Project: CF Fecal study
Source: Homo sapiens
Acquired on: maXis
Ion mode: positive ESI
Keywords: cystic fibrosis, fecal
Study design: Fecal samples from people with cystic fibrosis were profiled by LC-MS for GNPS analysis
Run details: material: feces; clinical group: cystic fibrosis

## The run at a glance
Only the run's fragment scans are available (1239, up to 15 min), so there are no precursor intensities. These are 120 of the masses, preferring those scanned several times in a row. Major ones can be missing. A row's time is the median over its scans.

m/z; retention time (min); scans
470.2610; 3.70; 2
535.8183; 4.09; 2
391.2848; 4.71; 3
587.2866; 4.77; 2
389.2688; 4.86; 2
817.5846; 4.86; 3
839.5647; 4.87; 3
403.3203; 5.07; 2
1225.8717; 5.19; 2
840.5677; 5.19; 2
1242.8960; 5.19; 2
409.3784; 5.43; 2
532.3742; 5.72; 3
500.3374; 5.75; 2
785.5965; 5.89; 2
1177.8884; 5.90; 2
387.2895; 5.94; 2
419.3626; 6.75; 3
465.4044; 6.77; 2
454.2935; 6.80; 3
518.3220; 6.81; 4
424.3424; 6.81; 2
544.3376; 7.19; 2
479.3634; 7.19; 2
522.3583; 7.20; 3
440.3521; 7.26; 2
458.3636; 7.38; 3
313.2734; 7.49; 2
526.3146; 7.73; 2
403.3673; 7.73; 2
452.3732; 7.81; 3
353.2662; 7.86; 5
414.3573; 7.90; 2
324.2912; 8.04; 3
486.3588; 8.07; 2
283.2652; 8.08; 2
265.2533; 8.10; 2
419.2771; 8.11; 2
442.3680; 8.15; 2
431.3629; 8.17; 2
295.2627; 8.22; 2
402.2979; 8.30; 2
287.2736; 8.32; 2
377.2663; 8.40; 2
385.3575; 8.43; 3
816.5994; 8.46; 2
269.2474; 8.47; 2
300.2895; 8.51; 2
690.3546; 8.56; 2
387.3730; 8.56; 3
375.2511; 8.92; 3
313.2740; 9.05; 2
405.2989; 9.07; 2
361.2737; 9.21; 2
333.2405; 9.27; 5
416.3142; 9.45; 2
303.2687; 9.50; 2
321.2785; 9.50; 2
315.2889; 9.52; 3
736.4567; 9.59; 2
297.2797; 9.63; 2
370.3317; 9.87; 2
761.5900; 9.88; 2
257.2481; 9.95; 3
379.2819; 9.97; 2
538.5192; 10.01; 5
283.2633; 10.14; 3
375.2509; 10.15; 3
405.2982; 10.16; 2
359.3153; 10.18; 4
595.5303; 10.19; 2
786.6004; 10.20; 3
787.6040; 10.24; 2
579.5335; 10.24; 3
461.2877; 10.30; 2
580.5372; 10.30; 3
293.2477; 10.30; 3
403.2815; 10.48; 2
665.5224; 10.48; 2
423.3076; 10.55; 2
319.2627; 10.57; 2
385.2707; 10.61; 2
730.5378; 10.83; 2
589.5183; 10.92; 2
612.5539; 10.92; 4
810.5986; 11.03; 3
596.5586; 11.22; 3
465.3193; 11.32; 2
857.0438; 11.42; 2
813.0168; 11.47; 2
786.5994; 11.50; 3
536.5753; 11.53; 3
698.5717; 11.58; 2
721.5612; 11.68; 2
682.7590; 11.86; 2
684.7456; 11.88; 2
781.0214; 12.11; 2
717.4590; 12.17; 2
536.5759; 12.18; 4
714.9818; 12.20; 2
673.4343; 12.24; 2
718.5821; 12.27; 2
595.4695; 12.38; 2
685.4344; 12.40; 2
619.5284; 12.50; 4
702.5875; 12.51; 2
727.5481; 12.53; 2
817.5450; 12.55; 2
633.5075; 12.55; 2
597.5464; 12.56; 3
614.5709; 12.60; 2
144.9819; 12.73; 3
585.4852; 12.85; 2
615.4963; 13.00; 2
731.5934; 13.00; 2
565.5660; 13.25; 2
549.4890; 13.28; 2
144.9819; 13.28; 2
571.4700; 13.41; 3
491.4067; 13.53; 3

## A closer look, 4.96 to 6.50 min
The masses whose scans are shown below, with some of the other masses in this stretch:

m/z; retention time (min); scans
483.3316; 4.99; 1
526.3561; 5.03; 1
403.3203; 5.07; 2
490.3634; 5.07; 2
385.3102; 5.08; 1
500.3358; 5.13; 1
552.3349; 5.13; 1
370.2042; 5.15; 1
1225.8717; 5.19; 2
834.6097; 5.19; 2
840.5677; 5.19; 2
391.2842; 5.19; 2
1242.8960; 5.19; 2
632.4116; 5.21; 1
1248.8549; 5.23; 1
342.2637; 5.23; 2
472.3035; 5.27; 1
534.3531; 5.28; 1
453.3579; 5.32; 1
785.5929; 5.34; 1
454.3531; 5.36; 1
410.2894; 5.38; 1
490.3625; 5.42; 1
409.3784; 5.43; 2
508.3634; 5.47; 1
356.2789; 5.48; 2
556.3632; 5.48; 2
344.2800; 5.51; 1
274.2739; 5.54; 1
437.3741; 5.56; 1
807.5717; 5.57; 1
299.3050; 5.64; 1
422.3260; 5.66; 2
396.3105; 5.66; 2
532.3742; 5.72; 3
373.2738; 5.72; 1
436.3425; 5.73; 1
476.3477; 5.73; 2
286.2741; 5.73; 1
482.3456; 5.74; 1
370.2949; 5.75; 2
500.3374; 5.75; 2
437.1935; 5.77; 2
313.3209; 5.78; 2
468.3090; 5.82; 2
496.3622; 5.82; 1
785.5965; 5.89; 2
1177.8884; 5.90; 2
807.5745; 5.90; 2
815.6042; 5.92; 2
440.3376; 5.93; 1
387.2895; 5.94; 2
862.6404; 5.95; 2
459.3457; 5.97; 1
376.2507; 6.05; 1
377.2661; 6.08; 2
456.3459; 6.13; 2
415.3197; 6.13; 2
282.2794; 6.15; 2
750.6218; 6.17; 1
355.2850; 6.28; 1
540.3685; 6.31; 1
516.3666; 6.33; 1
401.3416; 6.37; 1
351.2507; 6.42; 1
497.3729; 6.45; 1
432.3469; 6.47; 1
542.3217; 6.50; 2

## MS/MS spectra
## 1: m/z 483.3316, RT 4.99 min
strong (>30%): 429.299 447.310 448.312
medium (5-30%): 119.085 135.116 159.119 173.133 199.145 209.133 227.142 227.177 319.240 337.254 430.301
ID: Likely formula C27H46O7 ([M+H]+, ion C27H47O7+). Estimated probability 0.89.
Chance of each structure for C27H46O7 [M+H]+: CC(CCC(=O)OCC(O)CO)C1CCC2C3C(O)CC4CC(O)CCC4(C)C3CC(O)C12C (in silico), p=0.08 | CC(CCC(=O)OC(CO)CO)C1CCC2C3C(O)CC4CC(O)CCC4(C)C3CC(O)C12C (in silico), p=0.05 | other, p=0.87
Annotated peaks: 119.085 C9H11+ | 135.116 C10H15+ | 173.133 C13H17+ | 209.133 C16H17+ | 227.142 C16H19O+ | 319.240 C24H31+ | 337.254 C24H33O+ | 429.299 C27H41O4+ | 447.310 C27H43O5+

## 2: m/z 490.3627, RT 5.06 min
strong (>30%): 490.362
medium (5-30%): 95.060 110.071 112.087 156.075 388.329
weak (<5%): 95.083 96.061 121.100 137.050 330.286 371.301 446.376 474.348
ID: Best ion formula, uncertain: C28H48N3O4+. A better scan would help confirm this. Estimated probability 0.76.
Annotated peaks: 95.060 C5H7N2+ | 110.071 C5H8N3+ | 112.087 C5H10N3+ | 446.376 C27H48N3O2+ | 490.362 C28H48N3O4+ (precursor)

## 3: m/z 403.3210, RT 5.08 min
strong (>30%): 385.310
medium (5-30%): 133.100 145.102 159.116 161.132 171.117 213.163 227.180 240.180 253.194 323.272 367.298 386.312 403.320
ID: The ion is C26H43O3+. Estimated probability 1.00.
Annotated peaks: 133.100 C10H13+ | 145.102 C11H13+ | 159.116 C12H15+ | 161.132 C12H17+ | 171.117 C13H15+ | 213.163 C16H21+ | 227.180 C17H23+ | 323.272 C24H35+ | 367.298 C26H39O+ | 385.310 C26H41O2+ | 403.320 C26H43O3+ (precursor)

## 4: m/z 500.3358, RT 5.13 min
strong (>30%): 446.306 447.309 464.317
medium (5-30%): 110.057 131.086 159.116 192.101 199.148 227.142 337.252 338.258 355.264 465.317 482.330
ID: [M+H]+ of C30H45NO5; a weak lead is CC(CCC(=O)Nc1ccc(O)cc1)C1CCC2C3C(O)CC4CC(O)CCC4(C)C3CC(O)C12C or something close to it. Estimated probability 0.52.
Chance of each structure for C30H45NO5 [M+H]+: CC(CCC(=O)Nc1ccc(O)cc1)C1CCC2C3C(O)CC4CC(O)CCC4(C)C3CC(O)C12C, p=0.09 | CC(CCC(=O)Nc1ccccc1O)C1CCC2C3C(O)CC4CC(O)CCC4(C)C3CC(O)C12C (in silico), p=0.03 | other, p=0.88
Annotated peaks: 131.086 C10H11+ | 159.116 C12H15+ | 192.101 C11H14NO2+ | 199.148 C15H19+ | 227.142 C16H19O+ | 337.252 C24H33O+ | 355.264 C24H35O2+ | 446.306 C30H40NO2+ | 464.317 C30H42NO3+

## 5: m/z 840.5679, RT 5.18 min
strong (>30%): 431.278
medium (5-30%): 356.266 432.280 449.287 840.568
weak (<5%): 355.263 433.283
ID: Best ion formula, uncertain: C48H80NaO10+. What was isolated is the M+1 isotope of that ion. Estimated probability 0.57.

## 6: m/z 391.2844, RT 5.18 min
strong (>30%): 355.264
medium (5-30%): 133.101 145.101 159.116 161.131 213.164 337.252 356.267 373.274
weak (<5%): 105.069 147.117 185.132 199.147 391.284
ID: The ion is C24H39O4+. Estimated probability 1.00.
Annotated peaks: 105.069 C8H9+ | 133.101 C10H13+ | 145.101 C11H13+ | 147.117 C11H15+ | 159.116 C12H15+ | 161.131 C12H17+ | 185.132 C14H17+ | 199.147 C15H19+ | 213.164 C16H21+ | 337.252 C24H33O+ | 355.264 C24H35O2+ | 373.274 C24H37O3+ | 391.284 C24H39O4+ (precursor)

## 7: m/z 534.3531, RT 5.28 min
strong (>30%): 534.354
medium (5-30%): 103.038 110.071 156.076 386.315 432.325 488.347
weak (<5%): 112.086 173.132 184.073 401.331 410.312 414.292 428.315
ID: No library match. No confident formula. Losses from the precursor: CH2O2 to 488.347. Low-mass fragments fit 173.132 C13H17+, 156.076 C6H10N3O2+, 112.086 C5H10N3+, 110.071 C5H8N3+, 103.038 C4H7O3+. Often a marker: 110.071 (histidine immonium); isomers are possible.

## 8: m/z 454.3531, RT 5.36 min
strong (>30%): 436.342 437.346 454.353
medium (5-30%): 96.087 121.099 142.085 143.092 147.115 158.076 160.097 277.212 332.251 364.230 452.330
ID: Best ion formula, uncertain: C26H48NO5+.

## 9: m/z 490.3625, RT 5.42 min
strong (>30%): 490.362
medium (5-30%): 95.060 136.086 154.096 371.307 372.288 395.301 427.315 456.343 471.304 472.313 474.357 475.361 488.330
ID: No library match. No confident formula. Low-mass fragments fit 95.060 C5H7N2+.

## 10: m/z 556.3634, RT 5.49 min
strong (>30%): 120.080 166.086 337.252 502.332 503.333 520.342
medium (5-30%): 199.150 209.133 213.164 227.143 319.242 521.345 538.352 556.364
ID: [M+H]+ of C33H49NO6. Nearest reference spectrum Phe-CA, CC(CCC(=O)NC(Cc1ccccc1)C(=O)O)C1CCC2C3C(O)CC4CC(O)CCC4(C)C3CC(O)C12C; the fit is partial, so an isomer is as likely.
Annotated peaks: 120.080 C8H10N+ | 166.086 C9H12NO2+ | 209.133 C16H17+ | 213.164 C16H21+ | 227.143 C16H19O+ | 319.242 C24H31+ | 337.252 C24H33O+ | 502.332 C33H44NO3+ | 520.342 C33H46NO4+ | 556.364 C33H50NO6+ (precursor)

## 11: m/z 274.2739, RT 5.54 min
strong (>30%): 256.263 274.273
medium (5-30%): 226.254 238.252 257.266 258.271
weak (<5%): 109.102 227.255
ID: [M+H]+ of C16H35NO2; a weak lead is Lauryldiethanolamine, CCCCCCCCCCCCN(CCO)CCO or something close to it. Estimated probability 0.66.
Annotated peaks: 109.102 C8H13+ | 226.254 C15H32N+ | 238.252 C16H32N+ | 256.263 C16H34NO+ | 274.273 C16H36NO2+ (precursor)

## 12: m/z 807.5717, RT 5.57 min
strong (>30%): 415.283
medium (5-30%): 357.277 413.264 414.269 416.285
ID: The ion is C48H80NaO8+. Estimated probability 1.00.
Annotated peaks: 413.264 C24H38NaO4+

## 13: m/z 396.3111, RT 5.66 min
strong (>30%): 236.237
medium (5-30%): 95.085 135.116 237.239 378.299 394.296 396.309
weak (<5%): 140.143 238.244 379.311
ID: The ion is C23H42NO4+. Estimated probability 0.98.
Annotated peaks: 95.085 C7H11+ | 135.116 C10H15+ | 140.143 C9H18N+ | 236.237 C16H30N+ | 378.299 C23H40NO3+ | 396.309 C23H42NO4+ (precursor)

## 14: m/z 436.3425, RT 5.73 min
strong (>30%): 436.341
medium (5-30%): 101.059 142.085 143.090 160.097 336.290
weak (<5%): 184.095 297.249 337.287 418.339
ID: The ion is C26H46NO4+. Estimated probability 0.99.
Annotated peaks: 101.059 C5H9O2+ | 160.097 C7H14NO3+ | 336.290 C21H38NO2+ | 337.287 C25H37+ | 436.341 C26H46NO4+ (precursor)

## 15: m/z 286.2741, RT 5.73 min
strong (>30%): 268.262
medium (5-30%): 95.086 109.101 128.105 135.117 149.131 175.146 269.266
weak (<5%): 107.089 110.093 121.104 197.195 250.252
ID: Likely formula C17H35NO2 ([M+H]+, ion C17H36NO2+). Estimated probability 0.93.
Annotated peaks: 95.086 C7H11+ | 109.101 C8H13+ | 135.117 C10H15+ | 250.252 C17H32N+ | 268.262 C17H34NO+

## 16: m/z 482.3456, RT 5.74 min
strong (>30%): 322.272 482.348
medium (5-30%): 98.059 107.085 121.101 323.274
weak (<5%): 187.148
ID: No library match. Formula candidates: C27H48NO6+ 0.68. Top candidate: [M+H]+ of C27H47NO6. Assuming C27H48NO6+: fragment formulas: 322.272 C20H36NO2+, 187.148 C14H19+, 121.101 C9H13+, 107.085 C8H11+, 98.059 C5H8NO+.

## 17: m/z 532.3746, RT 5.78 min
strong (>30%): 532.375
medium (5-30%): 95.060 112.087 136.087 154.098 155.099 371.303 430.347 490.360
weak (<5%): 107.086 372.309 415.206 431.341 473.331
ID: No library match. No confident formula. Low-mass fragments fit 107.086 C8H11+, 95.060 C5H7N2+.

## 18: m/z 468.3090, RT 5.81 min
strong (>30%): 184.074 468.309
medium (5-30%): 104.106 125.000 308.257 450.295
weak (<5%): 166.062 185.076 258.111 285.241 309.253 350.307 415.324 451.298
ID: lysophosphatidylcholine; LPC 14:0; C22H46NO7P; [M+H]+.
Annotated peaks: 104.106 C5H14NO+ | 125.000 C2H6O4P+ | 166.062 C5H13NO3P+ | 184.074 C5H15NO4P+ | 258.111 C8H21NO6P+ | 285.241 C17H33O3+ | 308.257 C19H34NO2+ | 309.253 C16H38O3P+ | 450.295 C22H45NO6P+ | 468.309 C22H47NO7P+ (precursor)

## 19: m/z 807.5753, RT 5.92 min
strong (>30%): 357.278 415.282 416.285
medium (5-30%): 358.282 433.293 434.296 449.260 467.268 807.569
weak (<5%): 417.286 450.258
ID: The ion is C48H80NaO8+. Estimated probability 1.00.

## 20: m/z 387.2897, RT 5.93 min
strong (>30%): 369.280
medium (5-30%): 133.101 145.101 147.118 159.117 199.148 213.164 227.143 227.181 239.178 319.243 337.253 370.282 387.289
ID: The ion is C25H39O3+. Estimated probability 1.00.
Annotated peaks: 133.101 C10H13+ | 145.101 C11H13+ | 159.117 C12H15+ | 199.148 C15H19+ | 213.164 C16H21+ | 227.143 C16H19O+ | 239.178 C18H23+ | 319.243 C24H31+ | 337.253 C24H33O+ | 369.280 C25H37O2+ | 387.289 C25H39O3+ (precursor)

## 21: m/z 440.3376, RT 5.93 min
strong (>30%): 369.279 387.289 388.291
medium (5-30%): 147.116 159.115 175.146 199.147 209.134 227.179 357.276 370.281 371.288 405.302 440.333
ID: [M+NH4]+ of C25H42O5; probably Cholic Acid, Methyl Ester, COC(=O)CCC(C)C1CCC2C3C(O)CC4CC(O)CCC4(C)C3CC(O)C12C or a near isomer. Estimated probability 0.77. Class: Steroids and steroid derivatives.
Chance of each structure for C25H42O5 [M+NH4]+: Cholic Acid, Methyl Ester, COC(=O)CCC(C)C1CCC2C3C(O)CC4CC(O)CCC4(C)C3CC(O)C12C, p=0.06 | COC(=O)CCC(C)C1CC(O)C2C3C(O)CC4CC(O)CCC4(C)C3CCC12C, p=0.04 | other, p=0.90
Annotated peaks: 147.116 C11H15+ | 199.147 C15H19+ | 227.179 C17H23+ | 357.276 C24H37O2+ | 369.279 C25H37O2+ | 387.289 C25H39O3+ | 405.302 C25H41O4+ | 440.333 C25H46NO5+ (precursor)

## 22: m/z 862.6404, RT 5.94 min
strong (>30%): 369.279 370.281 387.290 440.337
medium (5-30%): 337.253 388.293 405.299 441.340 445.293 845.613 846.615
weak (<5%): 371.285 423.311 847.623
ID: Elutes with scan 21, and the two masses fit one molecule, C25H42O5, as [M+NH4]+ there and [2M+NH4]+ here. The ion is then C50H88NO10+.
Annotated peaks: 337.253 C24H33O+ | 369.279 C25H37O2+ | 387.290 C25H39O3+ | 405.299 C25H41O4+ | 423.311 C25H43O5+ | 440.337 C25H46NO5+ | 445.293 C27H41O5+ | 845.613 C50H85O10+ | 846.615 C50H86O10+•

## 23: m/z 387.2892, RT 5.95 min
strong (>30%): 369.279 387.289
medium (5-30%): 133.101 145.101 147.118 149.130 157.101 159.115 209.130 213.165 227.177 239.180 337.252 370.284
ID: Elutes with scan 21, and the two masses fit one molecule, C25H42O5, as [M+NH4]+ there and [M+H-2H2O]+ here. So this ion is probably C25H39O3+.
Annotated peaks: 133.101 C10H13+ | 145.101 C11H13+ | 157.101 C12H13+ | 213.165 C16H21+ | 239.180 C18H23+ | 337.252 C24H33O+ | 369.279 C25H37O2+ | 387.289 C25H39O3+ (precursor)

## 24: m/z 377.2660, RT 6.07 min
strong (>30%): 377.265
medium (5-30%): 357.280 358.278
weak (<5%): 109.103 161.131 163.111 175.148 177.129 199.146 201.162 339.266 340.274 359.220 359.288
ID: Best ion formula, uncertain: C21H38NaO4+. This ion alone may not settle the call.

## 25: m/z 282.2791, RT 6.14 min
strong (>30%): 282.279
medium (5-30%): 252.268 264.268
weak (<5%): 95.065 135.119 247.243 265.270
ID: The ion is C18H36NO+. Estimated probability 1.00.
Annotated peaks: 247.243 C18H31+ | 252.268 C17H34N+ | 264.268 C18H34N+ | 282.279 C18H36NO+ (precursor)

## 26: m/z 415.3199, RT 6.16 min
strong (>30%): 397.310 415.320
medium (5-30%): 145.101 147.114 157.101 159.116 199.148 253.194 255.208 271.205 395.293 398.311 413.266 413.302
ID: The ion is C27H43O3+. Estimated probability 1.00.
Annotated peaks: 145.101 C11H13+ | 157.101 C12H13+ | 159.116 C12H15+ | 199.148 C15H19+ | 253.194 C19H25+ | 271.205 C19H27O+ | 397.310 C27H41O2+ | 415.320 C27H43O3+ (precursor)

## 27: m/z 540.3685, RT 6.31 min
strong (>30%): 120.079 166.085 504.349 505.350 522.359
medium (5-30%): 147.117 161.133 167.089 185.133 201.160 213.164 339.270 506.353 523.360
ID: [M+H]+ of C33H49NO5: Phe-DCA, CC(CCC(=O)NC(Cc1ccccc1)C(=O)O)C1CCC2C3CCC4CC(O)CCC4(C)C3CC(O)C12C, or an isomer much like it. Estimated probability 0.91.
Annotated peaks: 147.117 C11H15+ | 161.133 C12H17+ | 185.133 C14H17+ | 213.164 C16H21+ | 339.270 C24H35O+ | 504.349 C33H46NO3+ | 522.359 C33H48NO4+

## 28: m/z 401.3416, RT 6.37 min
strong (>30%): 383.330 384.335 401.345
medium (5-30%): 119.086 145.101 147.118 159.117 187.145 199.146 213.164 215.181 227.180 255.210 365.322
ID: Likely formula C27H44O2 ([M+H]+, ion C27H45O2+). Estimated probability 0.73.
Chance of each structure: alfacalcidol, C=C1C(=CC=C2CCCC3(C)C2CCC3C(C)CCCC(C)C)CC(O)CC1O as [M+H]+, p=0.18 | cholesta-5,7-dien-3beta,25-diol, CC(CCCC(C)(C)O)C1CCC2C3=CC=C4CC(O)CCC4(C)C3CCC21C as [M+H]+, p=0.07 | 5beta-cholestane-3alpha,7alpha,12alpha,26-tetrol, CC(CO)CCCC(C)C1CCC2C3C(O)CC4CC(O)CCC4(C)C3CC(O)C12C as [M+H-2H2O]+, p=0.04 | other, p=0.71
Annotated peaks: 119.086 C9H11+ | 145.101 C11H13+ | 147.118 C11H15+ | 159.117 C12H15+ | 213.164 C16H21+ | 227.180 C17H23+ | 255.210 C19H27+ | 365.322 C27H41+ | 383.330 C27H43O+ | 401.345 C27H45O2+ (precursor)

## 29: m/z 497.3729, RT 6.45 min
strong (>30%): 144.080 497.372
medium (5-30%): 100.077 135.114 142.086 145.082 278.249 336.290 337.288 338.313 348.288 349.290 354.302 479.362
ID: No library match. No confident formula. Losses from the precursor: H2O to 479.362. Low-mass fragments fit 144.080 C10H10N+.

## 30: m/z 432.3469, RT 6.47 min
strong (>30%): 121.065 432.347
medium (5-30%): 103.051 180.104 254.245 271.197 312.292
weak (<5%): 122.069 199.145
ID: The ion is C27H46NO3+. Estimated probability 0.98.
Annotated peaks: 121.065 C8H9O+ | 432.347 C27H46NO3+ (precursor)

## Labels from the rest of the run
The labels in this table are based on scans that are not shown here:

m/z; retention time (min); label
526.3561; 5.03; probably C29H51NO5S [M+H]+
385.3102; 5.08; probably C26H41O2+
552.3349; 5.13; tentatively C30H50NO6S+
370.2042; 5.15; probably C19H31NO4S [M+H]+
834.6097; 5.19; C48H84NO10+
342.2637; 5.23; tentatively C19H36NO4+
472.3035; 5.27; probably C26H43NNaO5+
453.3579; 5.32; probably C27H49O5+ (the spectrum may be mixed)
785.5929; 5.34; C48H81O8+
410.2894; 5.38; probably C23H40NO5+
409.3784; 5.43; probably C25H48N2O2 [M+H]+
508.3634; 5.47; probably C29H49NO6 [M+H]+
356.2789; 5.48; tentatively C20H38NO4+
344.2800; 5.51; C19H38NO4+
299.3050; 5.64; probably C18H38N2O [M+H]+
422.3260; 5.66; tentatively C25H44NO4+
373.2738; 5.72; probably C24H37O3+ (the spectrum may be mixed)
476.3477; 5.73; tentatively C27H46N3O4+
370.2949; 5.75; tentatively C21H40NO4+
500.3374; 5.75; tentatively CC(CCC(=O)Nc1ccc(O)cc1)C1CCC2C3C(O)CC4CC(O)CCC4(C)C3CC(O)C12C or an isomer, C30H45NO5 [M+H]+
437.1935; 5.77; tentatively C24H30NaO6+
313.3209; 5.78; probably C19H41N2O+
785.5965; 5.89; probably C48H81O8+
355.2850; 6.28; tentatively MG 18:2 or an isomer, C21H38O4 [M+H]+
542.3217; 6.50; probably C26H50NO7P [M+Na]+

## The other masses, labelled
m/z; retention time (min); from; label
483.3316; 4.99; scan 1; probably C27H46O7 [M+H]+
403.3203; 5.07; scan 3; C26H43O3+
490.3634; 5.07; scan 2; tentatively C28H48N3O4+
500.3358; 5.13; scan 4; tentatively CC(CCC(=O)Nc1ccc(O)cc1)C1CCC2C3C(O)CC4CC(O)CCC4(C)C3CC(O)C12C or an isomer, C30H45NO5 [M+H]+
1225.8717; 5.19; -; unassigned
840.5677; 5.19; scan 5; perhaps an isotope peak of C48H80NaO10+
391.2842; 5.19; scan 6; C24H39O4+
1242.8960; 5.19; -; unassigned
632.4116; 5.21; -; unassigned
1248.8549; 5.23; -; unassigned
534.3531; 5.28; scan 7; unassigned
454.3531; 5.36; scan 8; tentatively C26H48NO5+
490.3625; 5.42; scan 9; unassigned
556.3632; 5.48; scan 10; tentatively Phe-CA or an isomer, C33H49NO6 [M+H]+
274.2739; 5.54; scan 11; tentatively Lauryldiethanolamine or an isomer, C16H35NO2 [M+H]+, usually a lab contaminant
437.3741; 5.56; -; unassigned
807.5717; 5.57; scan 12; C48H80NaO8+
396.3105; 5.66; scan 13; C23H42NO4+
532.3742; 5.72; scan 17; unassigned
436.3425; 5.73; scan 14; C26H46NO4+
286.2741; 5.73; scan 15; probably C17H35NO2 [M+H]+
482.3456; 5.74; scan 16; unassigned
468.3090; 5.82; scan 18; LPC 14:0, C22H46NO7P [M+H]+
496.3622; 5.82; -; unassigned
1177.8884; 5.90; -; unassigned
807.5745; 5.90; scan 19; C48H80NaO8+
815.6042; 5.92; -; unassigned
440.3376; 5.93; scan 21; likely Cholic Acid, Methyl Ester or an isomer, C25H42O5 [M+NH4]+
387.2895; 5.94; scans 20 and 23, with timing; probably [M+H-2H2O]+ of the molecule that gives 440.3376 (likely Cholic Acid, Methyl Ester or an isomer)
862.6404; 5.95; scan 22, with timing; probably [2M+NH4]+ of the molecule that gives 440.3376 (likely Cholic Acid, Methyl Ester or an isomer)
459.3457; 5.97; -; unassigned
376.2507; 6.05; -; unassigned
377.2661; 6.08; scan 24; tentatively C21H38NaO4+
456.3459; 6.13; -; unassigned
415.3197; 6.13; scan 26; C27H43O3+
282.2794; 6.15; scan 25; C18H36NO+
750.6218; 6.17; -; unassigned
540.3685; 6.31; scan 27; Phe-DCA or an isomer, C33H49NO5 [M+H]+
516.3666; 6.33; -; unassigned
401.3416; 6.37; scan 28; probably C27H44O2 [M+H]+
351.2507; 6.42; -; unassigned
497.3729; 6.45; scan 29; unassigned
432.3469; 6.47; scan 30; C27H46NO3+

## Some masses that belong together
- At 5.93 min, 3 masses probably come from one molecule, likely Cholic Acid, Methyl Ester or an isomer (C25H42O5): 440.3376 [M+NH4]+, 387.2895 [M+H-2H2O]+ and 862.6404 [2M+NH4]+.